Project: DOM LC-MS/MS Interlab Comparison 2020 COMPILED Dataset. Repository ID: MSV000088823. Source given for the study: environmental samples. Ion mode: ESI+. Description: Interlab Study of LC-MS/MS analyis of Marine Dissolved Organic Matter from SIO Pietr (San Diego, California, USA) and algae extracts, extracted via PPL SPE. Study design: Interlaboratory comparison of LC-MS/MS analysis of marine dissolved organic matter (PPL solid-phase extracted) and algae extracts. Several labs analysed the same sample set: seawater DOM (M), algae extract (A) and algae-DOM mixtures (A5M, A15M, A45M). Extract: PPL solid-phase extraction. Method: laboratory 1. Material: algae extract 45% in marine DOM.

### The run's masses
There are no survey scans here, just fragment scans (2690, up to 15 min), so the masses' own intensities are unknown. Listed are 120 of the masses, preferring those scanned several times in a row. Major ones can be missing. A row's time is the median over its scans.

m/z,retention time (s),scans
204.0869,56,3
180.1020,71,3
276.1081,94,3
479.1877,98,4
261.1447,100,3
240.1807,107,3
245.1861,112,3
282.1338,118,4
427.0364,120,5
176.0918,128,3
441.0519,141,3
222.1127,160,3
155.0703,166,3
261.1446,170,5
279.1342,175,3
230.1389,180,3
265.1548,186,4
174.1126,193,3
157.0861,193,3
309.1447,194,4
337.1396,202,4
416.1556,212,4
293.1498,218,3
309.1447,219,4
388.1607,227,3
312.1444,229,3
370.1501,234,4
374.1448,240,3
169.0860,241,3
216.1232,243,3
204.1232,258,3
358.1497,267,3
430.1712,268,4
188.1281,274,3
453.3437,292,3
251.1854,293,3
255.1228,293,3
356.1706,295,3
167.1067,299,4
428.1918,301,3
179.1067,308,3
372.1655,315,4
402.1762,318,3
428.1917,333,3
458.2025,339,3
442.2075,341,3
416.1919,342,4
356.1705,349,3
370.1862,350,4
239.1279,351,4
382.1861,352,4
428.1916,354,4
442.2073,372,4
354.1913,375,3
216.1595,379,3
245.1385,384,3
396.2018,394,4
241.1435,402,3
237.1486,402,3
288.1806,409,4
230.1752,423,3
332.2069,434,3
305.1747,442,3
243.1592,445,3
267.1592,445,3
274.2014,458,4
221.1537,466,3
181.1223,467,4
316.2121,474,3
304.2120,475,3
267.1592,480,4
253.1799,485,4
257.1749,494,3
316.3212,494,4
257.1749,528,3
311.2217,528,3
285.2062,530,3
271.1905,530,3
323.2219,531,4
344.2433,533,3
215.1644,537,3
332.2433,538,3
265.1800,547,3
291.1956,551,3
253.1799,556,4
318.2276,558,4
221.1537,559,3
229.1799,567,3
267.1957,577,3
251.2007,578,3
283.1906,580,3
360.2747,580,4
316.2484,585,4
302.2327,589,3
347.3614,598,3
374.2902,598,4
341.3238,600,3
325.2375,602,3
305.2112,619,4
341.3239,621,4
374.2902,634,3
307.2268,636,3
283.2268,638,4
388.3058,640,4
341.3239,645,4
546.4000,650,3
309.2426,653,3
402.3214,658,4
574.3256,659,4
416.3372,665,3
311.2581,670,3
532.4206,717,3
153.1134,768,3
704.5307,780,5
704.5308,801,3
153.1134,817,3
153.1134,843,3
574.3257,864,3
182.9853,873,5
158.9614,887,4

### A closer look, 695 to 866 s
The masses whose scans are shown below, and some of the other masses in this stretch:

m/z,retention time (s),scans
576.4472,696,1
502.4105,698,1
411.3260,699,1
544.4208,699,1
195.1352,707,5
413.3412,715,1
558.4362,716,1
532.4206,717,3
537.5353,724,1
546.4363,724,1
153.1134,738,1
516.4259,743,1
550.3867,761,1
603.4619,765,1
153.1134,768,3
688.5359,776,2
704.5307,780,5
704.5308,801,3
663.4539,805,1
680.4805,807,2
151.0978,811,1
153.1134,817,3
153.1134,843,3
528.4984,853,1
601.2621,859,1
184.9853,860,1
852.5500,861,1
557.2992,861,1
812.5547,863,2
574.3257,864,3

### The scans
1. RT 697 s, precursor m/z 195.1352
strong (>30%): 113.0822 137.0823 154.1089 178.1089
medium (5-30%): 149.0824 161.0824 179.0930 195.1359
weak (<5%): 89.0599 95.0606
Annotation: Ion formula C8H15N6+; adduct and structure open.
Peak assignments:
195.1359 = precursor
178.1089 = C8H12N5+
154.1089 = C6H12N5+
149.0824 = C7H9N4+
137.0823 = C6H9N4+
113.0822 = C4H9N4+
95.0606 = C5H7N2+

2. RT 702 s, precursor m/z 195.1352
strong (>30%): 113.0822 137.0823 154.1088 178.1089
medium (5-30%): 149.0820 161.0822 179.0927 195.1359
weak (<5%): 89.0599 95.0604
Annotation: Ion formula C8H15N6+; adduct and structure open.
Peak assignments:
195.1359 = precursor
178.1089 = C8H12N5+
154.1088 = C6H12N5+
149.0820 = C7H9N4+
137.0823 = C6H9N4+
113.0822 = C4H9N4+
95.0604 = C5H7N2+

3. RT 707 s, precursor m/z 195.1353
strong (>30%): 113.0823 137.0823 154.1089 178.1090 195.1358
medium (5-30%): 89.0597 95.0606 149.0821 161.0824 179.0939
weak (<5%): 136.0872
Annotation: Ion formula C8H15N6+; adduct and structure open.
Peak assignments:
195.1358 = precursor
178.1090 = C8H12N5+
154.1089 = C6H12N5+
149.0821 = C7H9N4+
137.0823 = C6H9N4+
136.0872 = C7H10N3+
113.0823 = C4H9N4+
95.0606 = C5H7N2+

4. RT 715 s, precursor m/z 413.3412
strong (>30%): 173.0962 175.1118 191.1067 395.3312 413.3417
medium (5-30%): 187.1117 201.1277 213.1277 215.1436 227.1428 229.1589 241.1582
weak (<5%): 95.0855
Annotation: Ion C28H45O2+, likely [M+H]+ of C28H44O2; structure open.
Peak assignments:
413.3417 = precursor
395.3312 = C28H43O+
241.1582 = C17H21O+
229.1589 = C16H21O+
227.1428 = C16H19O+
215.1436 = C15H19O+
213.1277 = C15H17O+
201.1277 = C14H17O+
191.1067 = C12H15O2+
187.1117 = C13H15O+
175.1118 = C12H15O+
173.0962 = C12H13O+
95.0855 = C7H11+
Structure candidates for C28H44O2 [M+H]+, most likely first:
CC(C)C(C)CCC(C)C1CCC2C3=C(CCC21C)C1(C)CCC(O)CC1=CC3=O (in silico): 20%
other: 80%

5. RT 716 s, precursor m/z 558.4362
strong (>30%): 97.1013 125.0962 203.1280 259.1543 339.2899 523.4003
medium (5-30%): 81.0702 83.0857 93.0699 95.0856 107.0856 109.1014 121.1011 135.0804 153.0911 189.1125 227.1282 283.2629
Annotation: Ion C31H60NO7+, likely [M+NH4]+ of C31H56O7; structure open.
Peak assignments:
523.4003 = C31H55O6+
339.2899 = C21H39O3+
283.2629 = C18H35O2+
259.1543 = C13H23O5+
227.1282 = C12H19O4+
203.1280 = C10H19O4+
189.1125 = C9H17O4+
153.0911 = C9H13O2+
135.0804 = C9H11O+
125.0962 = C8H13O+
109.1014 = C8H13+
107.0856 = C8H11+
97.1013 = C7H13+
95.0856 = C7H11+
93.0699 = C7H9+
83.0857 = C6H11+
81.0702 = C6H9+

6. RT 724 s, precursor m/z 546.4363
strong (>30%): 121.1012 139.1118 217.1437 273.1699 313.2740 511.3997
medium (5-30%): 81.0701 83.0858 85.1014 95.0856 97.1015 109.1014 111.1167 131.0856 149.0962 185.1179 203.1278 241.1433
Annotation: Ion formula C30H60NO7+; adduct and structure open.
Peak assignments:
511.3997 = C30H55O6+
313.2740 = C19H37O3+
273.1699 = C14H25O5+
241.1433 = C13H21O4+
217.1437 = C11H21O4+
203.1278 = C10H19O4+
185.1179 = C10H17O3+
149.0962 = C10H13O+
139.1118 = C9H15O+
131.0856 = C10H11+
111.1167 = C8H15+
109.1014 = C8H13+
97.1015 = C7H13+
95.0856 = C7H11+
85.1014 = C6H13+
83.0858 = C6H11+
81.0701 = C6H9+

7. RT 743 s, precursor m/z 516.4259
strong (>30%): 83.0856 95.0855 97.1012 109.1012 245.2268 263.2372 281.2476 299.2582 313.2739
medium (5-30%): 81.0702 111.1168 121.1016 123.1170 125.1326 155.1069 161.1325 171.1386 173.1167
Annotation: Ion C29H58NO6+, likely [M+NH4]+ of C29H54O6; structure open.
Peak assignments:
313.2739 = C19H37O3+
299.2582 = C18H35O3+
281.2476 = C18H33O2+
263.2372 = C18H31O+
245.2268 = C18H29+
173.1167 = C9H17O3+
171.1386 = C10H19O2+
161.1325 = C12H17+
155.1069 = C9H15O2+
125.1326 = C9H17+
123.1170 = C9H15+
111.1168 = C8H15+
109.1012 = C8H13+
97.1012 = C7H13+
95.0855 = C7H11+
83.0856 = C6H11+
81.0702 = C6H9+

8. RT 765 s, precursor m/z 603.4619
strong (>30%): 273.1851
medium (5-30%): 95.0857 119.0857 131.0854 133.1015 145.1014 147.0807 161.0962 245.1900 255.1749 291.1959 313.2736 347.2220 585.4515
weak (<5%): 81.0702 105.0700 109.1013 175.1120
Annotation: Ion formula probably C37H63O6+.
Peak assignments:
585.4515 = C37H61O5+
347.2220 = C21H31O4+
313.2736 = C19H37O3+
291.1959 = C18H27O3+
273.1851 = C18H25O2+
255.1749 = C18H23O+
245.1900 = C17H25O+
175.1120 = C12H15O+
161.0962 = C11H13O+
147.0807 = C10H11O+
145.1014 = C11H13+
133.1015 = C10H13+
131.0854 = C10H11+
119.0857 = C9H11+
109.1013 = C8H13+
105.0700 = C8H9+
95.0857 = C7H11+
81.0702 = C6H9+

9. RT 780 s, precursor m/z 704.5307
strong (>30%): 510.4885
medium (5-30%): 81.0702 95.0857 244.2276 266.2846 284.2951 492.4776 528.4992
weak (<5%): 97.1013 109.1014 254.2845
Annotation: Ion C38H74NO10+, likely [M+H]+ of C38H73NO10; structure open. Class: Sphingolipids.
Peak assignments:
528.4992 = C32H66NO4+
510.4885 = C32H64NO3+
492.4776 = C32H62NO2+
284.2951 = C18H38NO+
266.2846 = C18H36N+
254.2845 = C17H36N+
244.2276 = C14H30NO2+
109.1014 = C8H13+
97.1013 = C7H13+
95.0857 = C7H11+
81.0702 = C6H9+
Structure candidates for C38H73NO10 [M+H]+, most likely first:
Alpha-Galactouronosylceramide II, CCCCCCCCCCCCCCCC(O)C(COC1OC(C(=O)O)C(O)C(O)C1O)NC(=O)C(O)CCCCCCCCCCCC: 62%
other: 38%

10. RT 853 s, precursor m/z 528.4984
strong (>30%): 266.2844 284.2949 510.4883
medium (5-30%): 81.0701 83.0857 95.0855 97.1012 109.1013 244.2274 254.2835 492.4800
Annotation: Ion C32H66NO4+, likely [M+H]+ of C32H65NO4; structure open.
Peak assignments:
510.4883 = C32H64NO3+
284.2949 = C18H38NO+
266.2844 = C18H36N+
254.2835 = C17H36N+
244.2274 = C14H30NO2+
109.1013 = C8H13+
97.1012 = C7H13+
95.0855 = C7H11+
83.0857 = C6H11+
81.0701 = C6H9+

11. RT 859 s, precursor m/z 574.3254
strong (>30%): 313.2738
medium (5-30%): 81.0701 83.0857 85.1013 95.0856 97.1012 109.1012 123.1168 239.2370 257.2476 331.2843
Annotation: A weak lead: SQMG 16:0, C25H48O11S, [M+NH4]+.
Peak assignments:
331.2843 = C19H39O4+
313.2738 = C19H37O3+
257.2476 = C16H33O2+
239.2370 = C16H31O+
123.1168 = C9H15+
109.1012 = C8H13+
97.1012 = C7H13+
95.0856 = C7H11+
85.1013 = C6H13+
83.0857 = C6H11+
81.0701 = C6H9+

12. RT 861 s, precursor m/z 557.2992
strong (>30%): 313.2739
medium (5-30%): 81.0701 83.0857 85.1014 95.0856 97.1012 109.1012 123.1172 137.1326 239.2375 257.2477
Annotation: Appears at about the same time as scan 11, and together they fit one molecule, C25H48O11S, as [M+NH4]+ there and [M+H]+ here. That would make the ion C25H49O11S+.
Peak assignments:
313.2739 = C19H37O3+
257.2477 = C16H33O2+
239.2375 = C16H31O+
137.1326 = C10H17+
123.1172 = C9H15+
109.1012 = C8H13+
97.1012 = C7H13+
95.0856 = C7H11+
85.1014 = C6H13+
83.0857 = C6H11+
81.0701 = C6H9+

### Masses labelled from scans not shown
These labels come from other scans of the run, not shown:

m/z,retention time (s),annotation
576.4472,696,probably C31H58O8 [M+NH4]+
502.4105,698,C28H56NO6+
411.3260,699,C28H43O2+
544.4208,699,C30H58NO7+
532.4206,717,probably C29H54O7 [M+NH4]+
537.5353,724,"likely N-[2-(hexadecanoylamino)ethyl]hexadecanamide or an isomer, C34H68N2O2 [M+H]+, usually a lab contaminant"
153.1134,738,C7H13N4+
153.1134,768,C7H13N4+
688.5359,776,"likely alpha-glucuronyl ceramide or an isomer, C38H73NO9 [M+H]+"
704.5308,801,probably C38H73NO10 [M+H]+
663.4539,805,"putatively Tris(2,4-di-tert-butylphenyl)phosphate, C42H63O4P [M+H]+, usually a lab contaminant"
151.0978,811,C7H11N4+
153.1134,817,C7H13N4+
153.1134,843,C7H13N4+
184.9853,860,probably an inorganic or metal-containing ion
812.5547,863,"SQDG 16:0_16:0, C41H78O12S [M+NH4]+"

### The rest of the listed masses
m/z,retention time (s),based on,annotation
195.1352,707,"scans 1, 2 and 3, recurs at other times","C8H15N6+ (perhaps background, or a peak's tail)"
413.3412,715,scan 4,probably C28H44O2 [M+H]+
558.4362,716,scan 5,probably C31H56O7 [M+NH4]+
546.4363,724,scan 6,C30H60NO7+
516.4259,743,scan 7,probably C29H54O6 [M+NH4]+
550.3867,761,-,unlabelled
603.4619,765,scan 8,tentatively C37H63O6+
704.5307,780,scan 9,probably C38H73NO10 [M+H]+
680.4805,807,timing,"probably [M+NH4]+ of the molecule that gives 663.4539 (putatively Tris(2,4-di-tert-butylphenyl)phosphate), usually a lab contaminant"
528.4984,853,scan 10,probably C32H65NO4 [M+H]+
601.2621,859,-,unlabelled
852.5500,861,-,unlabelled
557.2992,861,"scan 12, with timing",probably [M+H]+ of the molecule that gives 574.3257 (tentatively SQMG 16:0)
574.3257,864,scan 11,"tentatively SQMG 16:0, C25H48O11S [M+NH4]+"

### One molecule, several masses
- At 805 s, 2 masses probably come from one molecule, putatively Tris(2,4-di-tert-butylphenyl)phosphate (C42H63O4P), usually a lab contaminant: 663.4539 [M+H]+ and 680.4805 [M+NH4]+.
- At 864 s, 2 masses probably come from one molecule, tentatively SQMG 16:0 (C25H48O11S): 574.3257 [M+NH4]+ and 557.2992 [M+H]+.